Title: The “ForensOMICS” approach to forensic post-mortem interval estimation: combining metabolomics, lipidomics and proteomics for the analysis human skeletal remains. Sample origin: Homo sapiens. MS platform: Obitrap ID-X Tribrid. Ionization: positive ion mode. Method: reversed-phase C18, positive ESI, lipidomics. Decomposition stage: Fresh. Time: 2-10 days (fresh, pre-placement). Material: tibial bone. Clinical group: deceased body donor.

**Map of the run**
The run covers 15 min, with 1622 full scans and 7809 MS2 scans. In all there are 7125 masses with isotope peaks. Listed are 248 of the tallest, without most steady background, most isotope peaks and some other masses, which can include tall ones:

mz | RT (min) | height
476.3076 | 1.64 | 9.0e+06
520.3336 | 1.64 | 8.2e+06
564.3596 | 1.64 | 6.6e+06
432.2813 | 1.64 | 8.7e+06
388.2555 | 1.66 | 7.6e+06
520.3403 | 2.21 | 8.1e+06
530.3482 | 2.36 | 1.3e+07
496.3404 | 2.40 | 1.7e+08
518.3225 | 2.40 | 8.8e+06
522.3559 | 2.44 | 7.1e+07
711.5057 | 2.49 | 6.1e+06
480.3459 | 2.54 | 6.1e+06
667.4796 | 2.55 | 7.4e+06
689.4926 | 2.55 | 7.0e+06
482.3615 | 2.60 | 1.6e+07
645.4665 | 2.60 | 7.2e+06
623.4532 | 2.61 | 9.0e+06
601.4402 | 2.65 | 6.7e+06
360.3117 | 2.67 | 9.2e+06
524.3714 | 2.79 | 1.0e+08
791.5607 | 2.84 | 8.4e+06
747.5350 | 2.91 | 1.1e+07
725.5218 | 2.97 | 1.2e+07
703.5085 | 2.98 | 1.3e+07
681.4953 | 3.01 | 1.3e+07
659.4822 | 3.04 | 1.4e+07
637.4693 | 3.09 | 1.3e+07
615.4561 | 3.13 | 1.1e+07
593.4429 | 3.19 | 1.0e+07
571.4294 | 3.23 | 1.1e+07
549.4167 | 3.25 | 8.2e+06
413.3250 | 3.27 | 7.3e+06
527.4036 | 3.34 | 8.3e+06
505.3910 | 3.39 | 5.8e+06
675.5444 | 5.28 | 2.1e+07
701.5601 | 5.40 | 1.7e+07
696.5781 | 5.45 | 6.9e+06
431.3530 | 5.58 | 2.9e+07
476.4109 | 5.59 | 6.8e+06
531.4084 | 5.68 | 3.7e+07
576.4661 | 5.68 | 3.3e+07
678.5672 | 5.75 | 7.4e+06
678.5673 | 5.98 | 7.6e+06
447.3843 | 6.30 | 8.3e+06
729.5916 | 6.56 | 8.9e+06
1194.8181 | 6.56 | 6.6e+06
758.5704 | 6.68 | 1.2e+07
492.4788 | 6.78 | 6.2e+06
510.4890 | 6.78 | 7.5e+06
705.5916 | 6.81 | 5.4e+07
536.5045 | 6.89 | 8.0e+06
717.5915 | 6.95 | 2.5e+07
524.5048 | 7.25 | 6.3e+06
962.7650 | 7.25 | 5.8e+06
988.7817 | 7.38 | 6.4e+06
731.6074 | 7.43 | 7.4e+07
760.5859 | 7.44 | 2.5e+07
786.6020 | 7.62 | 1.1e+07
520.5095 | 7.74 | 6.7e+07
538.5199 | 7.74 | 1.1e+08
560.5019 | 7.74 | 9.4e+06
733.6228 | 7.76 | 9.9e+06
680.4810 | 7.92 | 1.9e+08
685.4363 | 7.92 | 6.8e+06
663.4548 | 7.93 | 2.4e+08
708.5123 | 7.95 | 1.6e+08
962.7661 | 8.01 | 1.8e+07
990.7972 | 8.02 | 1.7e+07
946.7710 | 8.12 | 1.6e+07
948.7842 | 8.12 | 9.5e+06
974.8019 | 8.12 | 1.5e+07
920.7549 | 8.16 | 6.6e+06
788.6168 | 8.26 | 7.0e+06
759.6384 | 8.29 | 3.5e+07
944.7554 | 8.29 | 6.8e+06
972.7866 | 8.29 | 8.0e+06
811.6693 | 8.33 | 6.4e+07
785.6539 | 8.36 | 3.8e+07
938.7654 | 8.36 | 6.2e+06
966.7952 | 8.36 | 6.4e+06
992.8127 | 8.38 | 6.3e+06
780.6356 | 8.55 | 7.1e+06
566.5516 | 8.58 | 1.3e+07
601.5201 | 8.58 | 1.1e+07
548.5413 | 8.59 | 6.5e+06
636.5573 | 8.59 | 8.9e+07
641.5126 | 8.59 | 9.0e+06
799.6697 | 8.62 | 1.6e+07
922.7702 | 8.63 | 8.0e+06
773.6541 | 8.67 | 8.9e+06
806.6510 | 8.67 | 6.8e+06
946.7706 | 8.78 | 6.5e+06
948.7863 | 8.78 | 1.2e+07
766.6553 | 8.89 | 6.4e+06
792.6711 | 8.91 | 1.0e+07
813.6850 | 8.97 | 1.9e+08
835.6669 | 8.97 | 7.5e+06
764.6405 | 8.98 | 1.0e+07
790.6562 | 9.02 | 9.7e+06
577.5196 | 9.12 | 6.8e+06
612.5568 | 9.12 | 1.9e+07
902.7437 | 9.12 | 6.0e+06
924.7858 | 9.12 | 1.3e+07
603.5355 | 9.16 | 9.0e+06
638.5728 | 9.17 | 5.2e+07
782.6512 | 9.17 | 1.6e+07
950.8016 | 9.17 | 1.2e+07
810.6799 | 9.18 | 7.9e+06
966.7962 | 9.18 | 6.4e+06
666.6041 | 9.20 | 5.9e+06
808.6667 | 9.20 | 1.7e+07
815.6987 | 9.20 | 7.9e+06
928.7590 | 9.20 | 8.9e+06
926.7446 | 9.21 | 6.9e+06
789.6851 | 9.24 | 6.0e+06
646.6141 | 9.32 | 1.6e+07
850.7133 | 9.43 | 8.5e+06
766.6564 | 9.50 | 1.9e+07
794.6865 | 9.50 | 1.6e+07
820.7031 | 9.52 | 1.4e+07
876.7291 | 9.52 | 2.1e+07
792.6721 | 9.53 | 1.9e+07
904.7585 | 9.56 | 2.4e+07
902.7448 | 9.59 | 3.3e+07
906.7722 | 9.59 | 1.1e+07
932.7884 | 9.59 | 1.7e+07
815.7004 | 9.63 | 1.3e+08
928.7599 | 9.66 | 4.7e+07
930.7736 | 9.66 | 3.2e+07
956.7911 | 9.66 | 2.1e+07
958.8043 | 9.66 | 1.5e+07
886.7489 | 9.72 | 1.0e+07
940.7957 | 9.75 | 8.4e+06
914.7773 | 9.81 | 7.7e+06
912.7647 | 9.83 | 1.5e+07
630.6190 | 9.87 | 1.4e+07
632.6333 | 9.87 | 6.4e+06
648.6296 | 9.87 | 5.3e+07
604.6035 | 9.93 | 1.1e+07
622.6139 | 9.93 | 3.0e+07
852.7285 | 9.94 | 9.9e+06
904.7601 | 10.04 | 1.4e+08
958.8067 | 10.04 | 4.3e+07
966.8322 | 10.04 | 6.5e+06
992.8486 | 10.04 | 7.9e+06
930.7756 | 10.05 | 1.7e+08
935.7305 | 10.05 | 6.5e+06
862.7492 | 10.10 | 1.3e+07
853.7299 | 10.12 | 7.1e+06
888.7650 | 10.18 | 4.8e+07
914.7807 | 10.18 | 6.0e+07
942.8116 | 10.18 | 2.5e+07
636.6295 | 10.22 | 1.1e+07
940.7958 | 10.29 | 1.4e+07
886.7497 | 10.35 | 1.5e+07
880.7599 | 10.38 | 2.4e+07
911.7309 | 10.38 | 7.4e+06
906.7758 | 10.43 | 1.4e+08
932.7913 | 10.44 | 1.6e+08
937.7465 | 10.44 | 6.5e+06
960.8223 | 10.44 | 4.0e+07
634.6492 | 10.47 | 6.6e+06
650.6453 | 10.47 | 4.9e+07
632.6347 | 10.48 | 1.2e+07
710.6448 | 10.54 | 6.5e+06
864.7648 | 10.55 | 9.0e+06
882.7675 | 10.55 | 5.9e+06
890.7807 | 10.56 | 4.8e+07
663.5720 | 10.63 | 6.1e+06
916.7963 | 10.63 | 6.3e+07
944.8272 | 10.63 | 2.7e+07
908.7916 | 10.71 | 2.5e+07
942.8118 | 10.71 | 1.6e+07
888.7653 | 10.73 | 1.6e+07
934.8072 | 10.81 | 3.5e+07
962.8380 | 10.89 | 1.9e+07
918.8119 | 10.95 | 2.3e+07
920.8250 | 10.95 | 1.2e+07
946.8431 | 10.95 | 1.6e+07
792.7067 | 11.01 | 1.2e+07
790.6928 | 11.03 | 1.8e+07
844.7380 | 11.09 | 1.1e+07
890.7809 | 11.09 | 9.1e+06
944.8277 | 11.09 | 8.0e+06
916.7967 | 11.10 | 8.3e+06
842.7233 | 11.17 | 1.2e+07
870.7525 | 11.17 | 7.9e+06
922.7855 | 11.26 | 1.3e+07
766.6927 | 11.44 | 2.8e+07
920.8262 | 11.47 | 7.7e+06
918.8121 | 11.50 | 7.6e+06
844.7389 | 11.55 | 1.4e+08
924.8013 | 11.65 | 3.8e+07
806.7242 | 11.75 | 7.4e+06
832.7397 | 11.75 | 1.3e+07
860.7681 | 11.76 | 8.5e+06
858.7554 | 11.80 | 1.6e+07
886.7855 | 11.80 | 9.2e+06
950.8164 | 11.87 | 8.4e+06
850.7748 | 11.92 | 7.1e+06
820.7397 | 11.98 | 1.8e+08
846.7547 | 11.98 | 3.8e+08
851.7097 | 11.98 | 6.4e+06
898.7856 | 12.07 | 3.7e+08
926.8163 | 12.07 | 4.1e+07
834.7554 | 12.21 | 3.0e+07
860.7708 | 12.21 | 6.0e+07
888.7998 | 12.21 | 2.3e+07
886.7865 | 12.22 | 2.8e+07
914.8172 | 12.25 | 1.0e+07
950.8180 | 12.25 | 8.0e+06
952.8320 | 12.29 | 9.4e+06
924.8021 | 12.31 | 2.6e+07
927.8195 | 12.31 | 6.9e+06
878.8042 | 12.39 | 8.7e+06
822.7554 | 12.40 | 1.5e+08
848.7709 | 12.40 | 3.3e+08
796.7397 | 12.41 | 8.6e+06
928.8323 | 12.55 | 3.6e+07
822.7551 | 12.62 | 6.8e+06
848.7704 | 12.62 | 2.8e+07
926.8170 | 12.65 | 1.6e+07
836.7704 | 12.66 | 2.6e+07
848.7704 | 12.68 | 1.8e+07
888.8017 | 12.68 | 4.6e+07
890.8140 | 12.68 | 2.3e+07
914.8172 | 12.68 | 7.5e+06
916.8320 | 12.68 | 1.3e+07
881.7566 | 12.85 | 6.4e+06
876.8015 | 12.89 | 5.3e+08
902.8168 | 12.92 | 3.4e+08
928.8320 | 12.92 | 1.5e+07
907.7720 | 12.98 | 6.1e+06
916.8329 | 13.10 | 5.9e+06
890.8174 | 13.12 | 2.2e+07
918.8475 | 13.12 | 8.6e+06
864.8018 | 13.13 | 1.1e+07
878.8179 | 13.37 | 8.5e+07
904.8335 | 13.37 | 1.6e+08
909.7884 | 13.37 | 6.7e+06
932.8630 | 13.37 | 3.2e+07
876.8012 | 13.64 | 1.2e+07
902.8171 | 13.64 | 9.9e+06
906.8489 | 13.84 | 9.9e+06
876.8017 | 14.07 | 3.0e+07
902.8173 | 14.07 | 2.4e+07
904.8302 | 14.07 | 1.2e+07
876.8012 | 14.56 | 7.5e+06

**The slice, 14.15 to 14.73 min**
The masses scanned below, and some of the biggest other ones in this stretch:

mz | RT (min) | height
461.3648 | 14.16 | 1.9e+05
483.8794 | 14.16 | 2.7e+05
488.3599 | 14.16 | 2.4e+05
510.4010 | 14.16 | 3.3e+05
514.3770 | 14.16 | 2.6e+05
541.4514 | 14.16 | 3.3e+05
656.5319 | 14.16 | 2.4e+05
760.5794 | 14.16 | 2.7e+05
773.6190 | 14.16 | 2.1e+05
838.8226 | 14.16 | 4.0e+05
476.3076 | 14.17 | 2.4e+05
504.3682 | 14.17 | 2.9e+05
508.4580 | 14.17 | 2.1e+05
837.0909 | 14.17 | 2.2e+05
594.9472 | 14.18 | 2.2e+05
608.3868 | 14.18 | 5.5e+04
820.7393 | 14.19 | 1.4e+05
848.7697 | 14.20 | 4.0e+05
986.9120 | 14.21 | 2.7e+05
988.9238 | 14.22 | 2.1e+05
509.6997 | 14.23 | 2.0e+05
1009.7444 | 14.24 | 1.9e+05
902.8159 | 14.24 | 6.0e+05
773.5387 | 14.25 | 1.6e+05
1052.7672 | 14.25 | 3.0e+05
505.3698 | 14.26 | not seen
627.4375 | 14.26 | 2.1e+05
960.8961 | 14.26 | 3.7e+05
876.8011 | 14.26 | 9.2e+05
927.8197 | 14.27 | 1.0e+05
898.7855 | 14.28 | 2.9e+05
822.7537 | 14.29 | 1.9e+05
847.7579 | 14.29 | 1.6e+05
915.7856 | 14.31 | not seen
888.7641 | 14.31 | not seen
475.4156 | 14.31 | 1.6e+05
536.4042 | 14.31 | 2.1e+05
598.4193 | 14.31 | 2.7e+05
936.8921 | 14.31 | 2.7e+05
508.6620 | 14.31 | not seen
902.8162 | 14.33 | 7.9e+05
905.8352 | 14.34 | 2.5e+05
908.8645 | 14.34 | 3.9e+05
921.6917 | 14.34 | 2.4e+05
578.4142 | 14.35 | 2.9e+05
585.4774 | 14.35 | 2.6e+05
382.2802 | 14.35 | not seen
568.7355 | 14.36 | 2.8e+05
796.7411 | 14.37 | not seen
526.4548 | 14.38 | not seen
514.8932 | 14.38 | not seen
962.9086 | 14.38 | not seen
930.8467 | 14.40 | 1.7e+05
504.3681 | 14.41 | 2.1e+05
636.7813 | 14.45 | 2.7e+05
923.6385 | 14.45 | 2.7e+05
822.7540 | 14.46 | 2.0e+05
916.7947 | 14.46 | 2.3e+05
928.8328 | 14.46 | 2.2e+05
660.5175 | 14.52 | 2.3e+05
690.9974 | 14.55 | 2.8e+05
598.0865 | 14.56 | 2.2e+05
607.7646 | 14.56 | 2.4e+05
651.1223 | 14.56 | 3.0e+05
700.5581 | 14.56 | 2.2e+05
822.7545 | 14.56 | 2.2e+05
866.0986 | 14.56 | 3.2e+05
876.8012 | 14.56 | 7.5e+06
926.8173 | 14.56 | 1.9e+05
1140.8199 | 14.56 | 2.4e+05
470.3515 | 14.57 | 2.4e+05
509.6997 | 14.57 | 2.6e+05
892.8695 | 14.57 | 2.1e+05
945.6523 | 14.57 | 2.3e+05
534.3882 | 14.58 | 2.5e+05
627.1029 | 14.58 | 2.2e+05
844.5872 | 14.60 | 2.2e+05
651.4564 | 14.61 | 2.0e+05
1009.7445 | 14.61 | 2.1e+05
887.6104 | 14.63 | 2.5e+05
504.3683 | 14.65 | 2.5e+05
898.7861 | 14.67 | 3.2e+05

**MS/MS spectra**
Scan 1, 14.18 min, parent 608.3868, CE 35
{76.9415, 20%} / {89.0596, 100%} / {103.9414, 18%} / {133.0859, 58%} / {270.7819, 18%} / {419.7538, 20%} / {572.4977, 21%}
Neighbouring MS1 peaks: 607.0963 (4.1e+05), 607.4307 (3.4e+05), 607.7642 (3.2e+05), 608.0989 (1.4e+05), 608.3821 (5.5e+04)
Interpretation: HO-PEG13-OH, OCCOCCOCCOCCOCCOCCOCCOCCOCCOCCOCCOCCOCCO; C26H54O14, [M+NH4]+. No standard was run. Estimated probability 0.90.
Chance of each structure for C26H54O14 [M+NH4]+:
- HO-PEG13-OH, OCCOCCOCCOCCOCCOCCOCCOCCOCCOCCOCCOCCOCCO 0.90
- not listed 0.10

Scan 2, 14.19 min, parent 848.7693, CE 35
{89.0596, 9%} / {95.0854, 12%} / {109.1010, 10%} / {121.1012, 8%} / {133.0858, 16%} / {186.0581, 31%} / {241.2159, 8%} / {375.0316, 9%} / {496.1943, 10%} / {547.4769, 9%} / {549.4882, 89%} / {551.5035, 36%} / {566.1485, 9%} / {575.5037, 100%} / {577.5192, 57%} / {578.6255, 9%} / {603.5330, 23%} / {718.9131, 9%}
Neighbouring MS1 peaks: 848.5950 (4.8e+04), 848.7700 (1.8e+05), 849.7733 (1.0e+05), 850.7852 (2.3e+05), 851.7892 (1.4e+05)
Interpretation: [M+NH4]+ of TG 50:2, C53H98O6 (rule-based lipid annotation).

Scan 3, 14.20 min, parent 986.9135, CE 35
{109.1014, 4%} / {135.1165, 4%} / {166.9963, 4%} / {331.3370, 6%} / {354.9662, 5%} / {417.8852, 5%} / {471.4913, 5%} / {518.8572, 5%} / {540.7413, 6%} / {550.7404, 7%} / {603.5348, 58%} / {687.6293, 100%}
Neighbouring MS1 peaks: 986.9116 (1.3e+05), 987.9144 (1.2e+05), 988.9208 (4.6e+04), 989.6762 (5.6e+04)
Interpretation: [M+NH4]+ of TG 60:3, C63H116O6 (rule-based lipid annotation). Only the total of carbons and double bonds is known.

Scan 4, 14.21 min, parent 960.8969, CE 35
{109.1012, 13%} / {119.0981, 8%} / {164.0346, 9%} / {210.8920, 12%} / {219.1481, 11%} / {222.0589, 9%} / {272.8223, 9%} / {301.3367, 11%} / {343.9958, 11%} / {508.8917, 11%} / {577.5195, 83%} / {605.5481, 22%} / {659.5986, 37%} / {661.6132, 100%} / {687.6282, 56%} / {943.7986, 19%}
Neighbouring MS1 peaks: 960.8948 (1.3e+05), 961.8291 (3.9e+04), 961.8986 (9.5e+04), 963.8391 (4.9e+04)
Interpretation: Level 3: TG 58:2 | C61H114O6 | [M+NH4]+.

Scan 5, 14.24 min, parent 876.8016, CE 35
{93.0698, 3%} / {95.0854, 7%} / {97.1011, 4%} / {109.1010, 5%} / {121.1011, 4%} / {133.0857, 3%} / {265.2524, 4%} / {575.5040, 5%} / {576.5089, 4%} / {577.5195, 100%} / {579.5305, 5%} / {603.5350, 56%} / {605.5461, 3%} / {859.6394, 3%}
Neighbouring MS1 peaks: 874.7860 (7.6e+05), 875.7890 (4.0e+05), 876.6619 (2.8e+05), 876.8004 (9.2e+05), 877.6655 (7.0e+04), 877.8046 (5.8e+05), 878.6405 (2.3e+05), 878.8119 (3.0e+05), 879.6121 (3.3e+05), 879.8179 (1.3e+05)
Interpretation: Lipid: TG 52:2 (C55H102O6, [M+NH4]+).

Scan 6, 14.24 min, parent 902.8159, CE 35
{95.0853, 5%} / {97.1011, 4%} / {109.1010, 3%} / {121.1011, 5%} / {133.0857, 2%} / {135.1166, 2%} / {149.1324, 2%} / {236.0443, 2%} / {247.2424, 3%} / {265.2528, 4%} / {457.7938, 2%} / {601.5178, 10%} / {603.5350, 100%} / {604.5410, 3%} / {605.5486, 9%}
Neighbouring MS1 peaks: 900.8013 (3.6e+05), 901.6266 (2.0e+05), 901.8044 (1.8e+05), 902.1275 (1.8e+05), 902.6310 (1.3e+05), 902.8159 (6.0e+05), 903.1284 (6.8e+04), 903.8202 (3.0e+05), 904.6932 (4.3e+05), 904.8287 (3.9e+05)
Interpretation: Lipid: TG 54:3 (C57H104O6, [M+NH4]+).

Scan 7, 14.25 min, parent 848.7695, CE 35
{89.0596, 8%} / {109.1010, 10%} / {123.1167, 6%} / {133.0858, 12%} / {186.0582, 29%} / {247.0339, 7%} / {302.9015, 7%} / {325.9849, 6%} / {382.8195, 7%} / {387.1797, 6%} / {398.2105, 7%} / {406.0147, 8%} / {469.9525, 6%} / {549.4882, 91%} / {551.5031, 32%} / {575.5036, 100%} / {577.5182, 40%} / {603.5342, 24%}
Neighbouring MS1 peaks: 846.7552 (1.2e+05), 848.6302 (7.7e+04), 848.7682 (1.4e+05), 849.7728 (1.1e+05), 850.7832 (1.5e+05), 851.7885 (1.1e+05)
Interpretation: Level 3: TG 50:2 | C53H98O6 | [M+NH4]+. Only the total of carbons and double bonds is known.

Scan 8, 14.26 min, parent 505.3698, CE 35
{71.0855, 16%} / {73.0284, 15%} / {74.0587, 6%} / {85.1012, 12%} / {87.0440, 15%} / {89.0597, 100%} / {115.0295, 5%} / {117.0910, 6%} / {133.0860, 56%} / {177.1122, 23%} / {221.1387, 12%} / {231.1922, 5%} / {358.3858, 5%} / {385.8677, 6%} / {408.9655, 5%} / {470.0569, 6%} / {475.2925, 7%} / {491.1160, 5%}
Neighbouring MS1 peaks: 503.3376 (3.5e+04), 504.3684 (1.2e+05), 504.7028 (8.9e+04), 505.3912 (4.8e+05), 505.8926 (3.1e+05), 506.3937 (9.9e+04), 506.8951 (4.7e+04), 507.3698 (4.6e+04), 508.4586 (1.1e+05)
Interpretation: Low-mass fragments fit 133.0860 C6H13O3+, 89.0597 C4H9O2+, 87.0440 C4H7O2+, 73.0284 C3H5O2+, 71.0855 C5H11+.

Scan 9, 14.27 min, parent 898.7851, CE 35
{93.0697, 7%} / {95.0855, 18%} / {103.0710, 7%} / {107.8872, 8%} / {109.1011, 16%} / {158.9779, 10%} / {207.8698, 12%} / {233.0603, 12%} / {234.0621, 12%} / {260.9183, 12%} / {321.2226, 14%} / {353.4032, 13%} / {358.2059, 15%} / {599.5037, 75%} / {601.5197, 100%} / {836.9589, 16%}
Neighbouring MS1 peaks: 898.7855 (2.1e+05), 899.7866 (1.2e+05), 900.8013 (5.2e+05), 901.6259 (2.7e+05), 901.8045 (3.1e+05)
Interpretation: Likely formula C57H100O6 ([M+NH4]+, ion C57H104NO6+). Estimated probability 1.00. Class: Glycerolipids.

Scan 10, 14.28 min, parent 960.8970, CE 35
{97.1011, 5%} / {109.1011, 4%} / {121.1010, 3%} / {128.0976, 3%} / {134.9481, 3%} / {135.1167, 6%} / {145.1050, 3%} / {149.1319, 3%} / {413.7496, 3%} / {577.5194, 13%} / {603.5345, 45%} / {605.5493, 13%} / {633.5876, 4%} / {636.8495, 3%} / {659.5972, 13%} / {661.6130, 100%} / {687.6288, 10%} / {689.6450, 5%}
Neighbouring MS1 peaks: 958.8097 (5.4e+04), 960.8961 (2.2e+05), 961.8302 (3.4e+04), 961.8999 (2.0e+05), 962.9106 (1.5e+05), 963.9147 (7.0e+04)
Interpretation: Level 3: TG 58:2 | C61H114O6 | [M+NH4]+.

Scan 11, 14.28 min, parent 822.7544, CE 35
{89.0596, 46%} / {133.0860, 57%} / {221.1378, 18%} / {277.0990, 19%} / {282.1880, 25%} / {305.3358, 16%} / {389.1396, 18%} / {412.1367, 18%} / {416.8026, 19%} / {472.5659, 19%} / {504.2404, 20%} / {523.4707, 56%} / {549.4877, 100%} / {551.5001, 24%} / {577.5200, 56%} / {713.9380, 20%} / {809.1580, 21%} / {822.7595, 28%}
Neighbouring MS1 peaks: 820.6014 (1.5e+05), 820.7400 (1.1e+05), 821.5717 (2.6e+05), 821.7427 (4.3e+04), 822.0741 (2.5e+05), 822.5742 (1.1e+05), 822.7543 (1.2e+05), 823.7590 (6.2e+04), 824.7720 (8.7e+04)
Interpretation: The ion is C51H100NO6+. Estimated probability 0.98. Class: Glycerolipids.

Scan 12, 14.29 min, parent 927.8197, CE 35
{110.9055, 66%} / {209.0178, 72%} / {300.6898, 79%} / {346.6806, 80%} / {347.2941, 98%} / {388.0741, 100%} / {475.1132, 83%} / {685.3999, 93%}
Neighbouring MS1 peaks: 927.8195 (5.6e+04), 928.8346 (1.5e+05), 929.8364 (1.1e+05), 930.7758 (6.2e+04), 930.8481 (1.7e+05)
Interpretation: Ion formula probably C59H108NO6+. The selected precursor is its M+1 isotope peak.

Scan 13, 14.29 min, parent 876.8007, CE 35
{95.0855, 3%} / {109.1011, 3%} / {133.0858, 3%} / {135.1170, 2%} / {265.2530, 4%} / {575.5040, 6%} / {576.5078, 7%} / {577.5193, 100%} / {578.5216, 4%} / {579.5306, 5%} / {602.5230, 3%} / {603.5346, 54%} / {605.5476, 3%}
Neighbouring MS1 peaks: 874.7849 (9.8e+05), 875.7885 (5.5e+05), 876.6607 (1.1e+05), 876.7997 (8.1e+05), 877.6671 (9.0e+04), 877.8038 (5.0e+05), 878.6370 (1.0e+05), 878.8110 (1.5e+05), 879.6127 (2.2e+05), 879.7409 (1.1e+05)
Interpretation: [M+NH4]+ of TG 52:2, C55H102O6 (rule-based lipid annotation). Sum composition; the individual chains are not resolved.

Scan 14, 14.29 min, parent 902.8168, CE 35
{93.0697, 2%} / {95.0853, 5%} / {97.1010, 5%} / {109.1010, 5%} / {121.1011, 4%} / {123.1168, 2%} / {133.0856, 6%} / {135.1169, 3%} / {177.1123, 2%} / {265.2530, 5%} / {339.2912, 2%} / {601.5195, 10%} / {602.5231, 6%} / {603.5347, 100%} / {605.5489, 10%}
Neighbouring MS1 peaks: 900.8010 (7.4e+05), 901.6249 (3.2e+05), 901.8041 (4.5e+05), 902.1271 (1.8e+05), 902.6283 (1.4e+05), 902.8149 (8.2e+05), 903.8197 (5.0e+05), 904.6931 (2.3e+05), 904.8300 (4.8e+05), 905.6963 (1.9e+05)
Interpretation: triacylglycerol; TG 54:3; C57H104O6; [M+NH4]+. Sum composition; the individual chains are not resolved.

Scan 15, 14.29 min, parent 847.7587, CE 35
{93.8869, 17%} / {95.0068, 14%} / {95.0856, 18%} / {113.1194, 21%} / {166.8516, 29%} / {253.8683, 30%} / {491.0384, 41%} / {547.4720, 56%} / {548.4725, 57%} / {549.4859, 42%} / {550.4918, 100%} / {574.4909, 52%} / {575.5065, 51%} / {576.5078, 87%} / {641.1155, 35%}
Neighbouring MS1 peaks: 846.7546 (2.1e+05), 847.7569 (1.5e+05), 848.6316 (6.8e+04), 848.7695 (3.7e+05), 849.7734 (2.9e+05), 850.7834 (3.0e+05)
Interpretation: The ion is C53H100NO6+. The selected precursor is its M+1 isotope peak.

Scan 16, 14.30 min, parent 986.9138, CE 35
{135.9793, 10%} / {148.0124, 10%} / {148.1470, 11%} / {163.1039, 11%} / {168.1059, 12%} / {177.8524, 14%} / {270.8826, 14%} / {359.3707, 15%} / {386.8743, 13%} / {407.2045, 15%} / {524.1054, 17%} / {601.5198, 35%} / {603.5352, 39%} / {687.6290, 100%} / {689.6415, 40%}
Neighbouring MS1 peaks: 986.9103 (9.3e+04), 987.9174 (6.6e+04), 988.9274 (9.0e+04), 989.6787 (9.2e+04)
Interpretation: triacylglycerol; TG 60:3; C63H116O6; [M+NH4]+. Sum composition; the individual chains are not resolved.

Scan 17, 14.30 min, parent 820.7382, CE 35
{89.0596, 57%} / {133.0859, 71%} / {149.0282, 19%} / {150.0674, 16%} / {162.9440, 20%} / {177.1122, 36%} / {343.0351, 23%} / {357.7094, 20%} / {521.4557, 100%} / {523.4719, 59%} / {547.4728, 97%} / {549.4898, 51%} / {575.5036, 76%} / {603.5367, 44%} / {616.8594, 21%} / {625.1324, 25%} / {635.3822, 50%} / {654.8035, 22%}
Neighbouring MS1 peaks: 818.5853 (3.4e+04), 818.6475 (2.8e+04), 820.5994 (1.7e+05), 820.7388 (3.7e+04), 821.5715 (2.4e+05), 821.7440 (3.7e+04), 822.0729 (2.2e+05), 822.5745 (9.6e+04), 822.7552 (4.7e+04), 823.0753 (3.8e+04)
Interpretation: Likely formula C51H94O6 ([M+NH4]+, ion C51H98NO6+). Estimated probability 0.94. Class: Glycerolipids.

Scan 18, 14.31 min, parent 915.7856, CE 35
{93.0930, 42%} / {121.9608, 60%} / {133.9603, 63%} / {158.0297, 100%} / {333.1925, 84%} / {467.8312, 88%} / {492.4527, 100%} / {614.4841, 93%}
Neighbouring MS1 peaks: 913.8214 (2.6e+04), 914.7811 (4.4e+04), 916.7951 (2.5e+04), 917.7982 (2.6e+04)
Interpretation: Ion formula probably C57H104NO7+. The selected precursor is its M+1 isotope peak.

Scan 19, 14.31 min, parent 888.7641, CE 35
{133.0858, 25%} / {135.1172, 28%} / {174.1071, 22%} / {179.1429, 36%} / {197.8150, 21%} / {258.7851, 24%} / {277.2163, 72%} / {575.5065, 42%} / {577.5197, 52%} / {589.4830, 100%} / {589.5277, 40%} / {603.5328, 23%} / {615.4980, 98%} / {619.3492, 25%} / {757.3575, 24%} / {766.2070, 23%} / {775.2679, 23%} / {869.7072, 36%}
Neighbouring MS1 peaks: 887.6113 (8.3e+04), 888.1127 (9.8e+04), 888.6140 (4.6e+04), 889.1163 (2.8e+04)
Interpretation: The ion is C55H102NO7+. Estimated probability 0.95. Class: Glycerolipids.

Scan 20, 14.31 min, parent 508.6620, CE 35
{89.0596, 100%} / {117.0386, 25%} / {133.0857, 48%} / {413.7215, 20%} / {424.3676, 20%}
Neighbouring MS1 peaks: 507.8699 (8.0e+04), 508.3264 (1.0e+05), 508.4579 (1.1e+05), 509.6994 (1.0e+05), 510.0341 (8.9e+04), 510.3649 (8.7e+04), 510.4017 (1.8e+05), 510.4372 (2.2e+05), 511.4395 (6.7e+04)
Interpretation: Low-mass fragments fit 133.0857 C6H13O3+, 89.0596 C4H9O2+.

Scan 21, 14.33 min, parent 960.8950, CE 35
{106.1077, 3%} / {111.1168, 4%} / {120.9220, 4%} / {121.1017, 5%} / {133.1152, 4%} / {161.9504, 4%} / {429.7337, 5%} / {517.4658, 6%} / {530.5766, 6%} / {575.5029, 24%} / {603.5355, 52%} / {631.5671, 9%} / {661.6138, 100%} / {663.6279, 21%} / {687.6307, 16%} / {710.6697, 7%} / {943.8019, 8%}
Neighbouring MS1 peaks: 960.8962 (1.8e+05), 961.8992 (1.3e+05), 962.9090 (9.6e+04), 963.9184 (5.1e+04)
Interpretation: Lipid: TG 58:2 (C61H114O6, [M+NH4]+).

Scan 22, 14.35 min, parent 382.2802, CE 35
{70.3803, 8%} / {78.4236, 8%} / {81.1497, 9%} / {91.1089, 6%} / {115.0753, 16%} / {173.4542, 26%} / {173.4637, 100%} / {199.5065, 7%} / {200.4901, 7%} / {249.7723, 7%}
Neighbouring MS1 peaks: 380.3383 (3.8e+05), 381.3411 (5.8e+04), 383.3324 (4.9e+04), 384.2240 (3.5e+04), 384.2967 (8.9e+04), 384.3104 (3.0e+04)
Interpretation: Ion formula probably C18H40NO7+. Some main peaks are unassigned, so the spectrum may be mixed.

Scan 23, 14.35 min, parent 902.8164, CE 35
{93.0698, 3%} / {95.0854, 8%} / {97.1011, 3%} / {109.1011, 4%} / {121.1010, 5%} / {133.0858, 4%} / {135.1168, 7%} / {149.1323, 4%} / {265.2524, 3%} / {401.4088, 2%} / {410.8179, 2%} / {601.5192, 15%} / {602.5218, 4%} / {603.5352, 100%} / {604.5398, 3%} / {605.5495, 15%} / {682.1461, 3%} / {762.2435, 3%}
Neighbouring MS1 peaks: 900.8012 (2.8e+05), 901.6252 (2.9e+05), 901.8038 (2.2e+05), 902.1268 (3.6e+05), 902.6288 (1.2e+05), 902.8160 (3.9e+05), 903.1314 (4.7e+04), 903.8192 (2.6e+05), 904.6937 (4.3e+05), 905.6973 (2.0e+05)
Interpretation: Lipid: TG 54:3 (C57H104O6, [M+NH4]+). Only the total of carbons and double bonds is known.

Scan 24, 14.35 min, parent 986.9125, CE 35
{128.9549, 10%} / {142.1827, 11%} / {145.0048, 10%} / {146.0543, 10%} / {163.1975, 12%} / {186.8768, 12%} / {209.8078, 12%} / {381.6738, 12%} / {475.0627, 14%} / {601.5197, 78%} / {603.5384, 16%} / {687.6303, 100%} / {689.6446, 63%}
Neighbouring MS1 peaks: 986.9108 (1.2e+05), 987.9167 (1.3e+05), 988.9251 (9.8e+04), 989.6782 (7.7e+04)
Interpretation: Lipid: TG 60:3 (C63H116O6, [M+NH4]+).

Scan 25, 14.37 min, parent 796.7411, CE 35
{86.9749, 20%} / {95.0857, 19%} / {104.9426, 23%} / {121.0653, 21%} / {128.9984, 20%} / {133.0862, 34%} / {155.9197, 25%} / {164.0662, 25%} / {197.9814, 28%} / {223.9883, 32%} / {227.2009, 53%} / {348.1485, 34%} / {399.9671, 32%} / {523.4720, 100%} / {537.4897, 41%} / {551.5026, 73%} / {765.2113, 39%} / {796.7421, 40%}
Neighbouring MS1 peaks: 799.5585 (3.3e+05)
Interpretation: triacylglycerol; TG 46:0; C49H94O6; [M+NH4]+.

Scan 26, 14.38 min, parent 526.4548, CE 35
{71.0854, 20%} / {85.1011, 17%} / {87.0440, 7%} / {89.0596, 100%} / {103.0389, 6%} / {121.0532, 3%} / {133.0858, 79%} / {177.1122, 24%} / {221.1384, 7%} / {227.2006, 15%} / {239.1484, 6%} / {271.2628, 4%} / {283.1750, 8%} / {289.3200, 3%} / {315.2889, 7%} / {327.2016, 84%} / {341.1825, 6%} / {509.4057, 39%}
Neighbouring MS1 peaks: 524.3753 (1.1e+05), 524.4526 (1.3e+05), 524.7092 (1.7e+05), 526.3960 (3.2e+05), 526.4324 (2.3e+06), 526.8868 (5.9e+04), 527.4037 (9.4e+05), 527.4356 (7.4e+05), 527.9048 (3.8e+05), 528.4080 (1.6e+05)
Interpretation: Low-mass fragments fit 133.0858 C6H13O3+, 89.0596 C4H9O2+, 87.0440 C4H7O2+, 85.1011 C6H13+, 71.0854 C5H11+.

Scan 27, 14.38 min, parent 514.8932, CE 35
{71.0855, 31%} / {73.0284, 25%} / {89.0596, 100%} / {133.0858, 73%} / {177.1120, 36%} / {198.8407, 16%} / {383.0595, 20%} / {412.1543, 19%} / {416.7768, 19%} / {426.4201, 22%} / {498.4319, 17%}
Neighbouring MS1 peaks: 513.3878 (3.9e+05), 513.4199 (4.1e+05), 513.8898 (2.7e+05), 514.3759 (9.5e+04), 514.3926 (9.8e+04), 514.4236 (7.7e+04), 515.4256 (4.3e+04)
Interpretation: Low-mass fragments fit 133.0858 C6H13O3+, 89.0596 C4H9O2+, 73.0284 C3H5O2+, 71.0855 C5H11+.

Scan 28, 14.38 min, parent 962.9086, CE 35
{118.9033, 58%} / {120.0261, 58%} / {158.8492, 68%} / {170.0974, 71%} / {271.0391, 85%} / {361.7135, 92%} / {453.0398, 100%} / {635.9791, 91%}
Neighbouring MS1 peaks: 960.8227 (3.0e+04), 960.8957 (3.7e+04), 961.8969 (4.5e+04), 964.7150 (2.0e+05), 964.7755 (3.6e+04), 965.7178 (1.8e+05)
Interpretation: Ion formula probably C61H120NO6+. A better scan would help confirm this. Some main peaks are unassigned, so the spectrum may be mixed.

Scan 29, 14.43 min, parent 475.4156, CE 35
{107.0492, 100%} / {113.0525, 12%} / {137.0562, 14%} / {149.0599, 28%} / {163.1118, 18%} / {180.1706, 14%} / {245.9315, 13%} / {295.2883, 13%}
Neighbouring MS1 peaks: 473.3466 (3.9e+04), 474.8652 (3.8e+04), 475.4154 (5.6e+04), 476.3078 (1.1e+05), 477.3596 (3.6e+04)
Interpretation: Likely formula C31H54O3 ([M+H]+, ion C31H55O3+). Estimated probability 0.93. Class: Fatty Acyls.
Chance of each structure for C31H54O3 [M+H]+:
- octadecyl 3-(3-tert-butyl-4-hydroxyphenyl)propanoate, CCCCCCCCCCCCCCCCCCOC(=O)CCc1ccc(O)c(C(C)(C)C)c1 0.48
- not listed 0.52

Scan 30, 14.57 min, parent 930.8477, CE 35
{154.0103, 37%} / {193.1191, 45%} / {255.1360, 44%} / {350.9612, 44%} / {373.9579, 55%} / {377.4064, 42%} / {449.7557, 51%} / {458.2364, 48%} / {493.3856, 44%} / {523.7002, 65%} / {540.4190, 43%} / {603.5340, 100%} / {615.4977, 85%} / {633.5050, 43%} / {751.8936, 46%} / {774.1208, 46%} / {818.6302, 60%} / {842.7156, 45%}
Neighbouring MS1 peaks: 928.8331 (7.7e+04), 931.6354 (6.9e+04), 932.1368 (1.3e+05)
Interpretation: Ion formula probably C59H112NO6+.

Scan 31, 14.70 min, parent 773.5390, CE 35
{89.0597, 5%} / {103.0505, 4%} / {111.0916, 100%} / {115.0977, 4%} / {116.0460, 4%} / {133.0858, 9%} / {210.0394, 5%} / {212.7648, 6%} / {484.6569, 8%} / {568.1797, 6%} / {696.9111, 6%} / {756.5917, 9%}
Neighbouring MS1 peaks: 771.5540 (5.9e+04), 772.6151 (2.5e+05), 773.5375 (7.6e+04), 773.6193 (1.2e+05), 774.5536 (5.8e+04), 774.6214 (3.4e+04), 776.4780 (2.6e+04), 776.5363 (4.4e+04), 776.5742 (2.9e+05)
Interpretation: Low-mass fragments fit 133.0858 C6H13O3+, 111.0916 C6H11N2+. The spectrum may be mixed.

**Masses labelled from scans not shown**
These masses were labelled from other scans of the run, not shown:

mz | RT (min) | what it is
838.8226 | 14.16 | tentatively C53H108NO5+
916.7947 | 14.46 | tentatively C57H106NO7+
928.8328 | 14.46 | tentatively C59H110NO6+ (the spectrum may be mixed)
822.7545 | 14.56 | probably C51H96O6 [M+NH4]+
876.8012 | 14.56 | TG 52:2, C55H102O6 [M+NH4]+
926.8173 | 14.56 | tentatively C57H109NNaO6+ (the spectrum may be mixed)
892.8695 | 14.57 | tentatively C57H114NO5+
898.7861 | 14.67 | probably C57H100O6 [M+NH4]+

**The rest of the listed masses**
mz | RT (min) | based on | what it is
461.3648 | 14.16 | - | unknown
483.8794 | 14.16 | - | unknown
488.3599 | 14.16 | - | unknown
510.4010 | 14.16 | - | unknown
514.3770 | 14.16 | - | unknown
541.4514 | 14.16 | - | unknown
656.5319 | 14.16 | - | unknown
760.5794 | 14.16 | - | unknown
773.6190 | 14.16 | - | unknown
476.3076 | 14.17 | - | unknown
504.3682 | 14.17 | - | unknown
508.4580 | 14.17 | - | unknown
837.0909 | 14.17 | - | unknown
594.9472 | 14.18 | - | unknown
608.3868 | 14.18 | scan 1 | HO-PEG13-OH, C26H54O14 [M+NH4]+, usually a lab contaminant
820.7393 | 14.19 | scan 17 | probably C51H94O6 [M+NH4]+
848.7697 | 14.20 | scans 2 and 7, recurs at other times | TG 50:2, C53H98O6 [M+NH4]+ (perhaps background, or a peak's tail)
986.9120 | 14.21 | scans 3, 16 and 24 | TG 60:3, C63H116O6 [M+NH4]+
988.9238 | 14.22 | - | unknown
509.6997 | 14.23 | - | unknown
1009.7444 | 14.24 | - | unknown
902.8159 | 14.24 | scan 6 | TG 54:3, C57H104O6 [M+NH4]+
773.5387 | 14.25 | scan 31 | unknown
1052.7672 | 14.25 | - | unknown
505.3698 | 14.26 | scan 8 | unknown
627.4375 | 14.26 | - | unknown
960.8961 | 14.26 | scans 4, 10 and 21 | TG 58:2, C61H114O6 [M+NH4]+
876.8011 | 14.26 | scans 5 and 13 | TG 52:2, C55H102O6 [M+NH4]+
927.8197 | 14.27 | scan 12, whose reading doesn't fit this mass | unknown
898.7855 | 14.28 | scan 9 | probably C57H100O6 [M+NH4]+
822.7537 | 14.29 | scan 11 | C51H100NO6+
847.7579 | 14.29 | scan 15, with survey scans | probably an isotope peak of 846.7551
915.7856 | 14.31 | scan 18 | perhaps an isotope peak of C57H104NO7+ (not in the survey scan, so doubtful)
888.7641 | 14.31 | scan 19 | C55H102NO7+ (not in the survey scan, so doubtful)
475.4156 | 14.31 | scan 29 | probably C31H54O3 [M+H]+
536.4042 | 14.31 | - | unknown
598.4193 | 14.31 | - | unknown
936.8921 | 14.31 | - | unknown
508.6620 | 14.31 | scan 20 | unknown
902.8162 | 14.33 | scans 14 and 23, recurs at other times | TG 54:3, C57H104O6 [M+NH4]+ (perhaps background, or a peak's tail)
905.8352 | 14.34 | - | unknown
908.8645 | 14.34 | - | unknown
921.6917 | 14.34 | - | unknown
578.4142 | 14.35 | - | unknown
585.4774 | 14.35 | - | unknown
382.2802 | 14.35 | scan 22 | tentatively C18H40NO7+ (the spectrum may be mixed) (not in the survey scan, so doubtful)
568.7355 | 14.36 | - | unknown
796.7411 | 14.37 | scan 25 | TG 46:0, C49H94O6 [M+NH4]+ (not in the survey scan, so doubtful)
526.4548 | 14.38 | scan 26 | unknown
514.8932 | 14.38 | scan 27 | unknown
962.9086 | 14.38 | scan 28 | tentatively C61H120NO6+ (the spectrum may be mixed) (not in the survey scan, so doubtful)
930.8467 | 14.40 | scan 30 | tentatively C59H112NO6+
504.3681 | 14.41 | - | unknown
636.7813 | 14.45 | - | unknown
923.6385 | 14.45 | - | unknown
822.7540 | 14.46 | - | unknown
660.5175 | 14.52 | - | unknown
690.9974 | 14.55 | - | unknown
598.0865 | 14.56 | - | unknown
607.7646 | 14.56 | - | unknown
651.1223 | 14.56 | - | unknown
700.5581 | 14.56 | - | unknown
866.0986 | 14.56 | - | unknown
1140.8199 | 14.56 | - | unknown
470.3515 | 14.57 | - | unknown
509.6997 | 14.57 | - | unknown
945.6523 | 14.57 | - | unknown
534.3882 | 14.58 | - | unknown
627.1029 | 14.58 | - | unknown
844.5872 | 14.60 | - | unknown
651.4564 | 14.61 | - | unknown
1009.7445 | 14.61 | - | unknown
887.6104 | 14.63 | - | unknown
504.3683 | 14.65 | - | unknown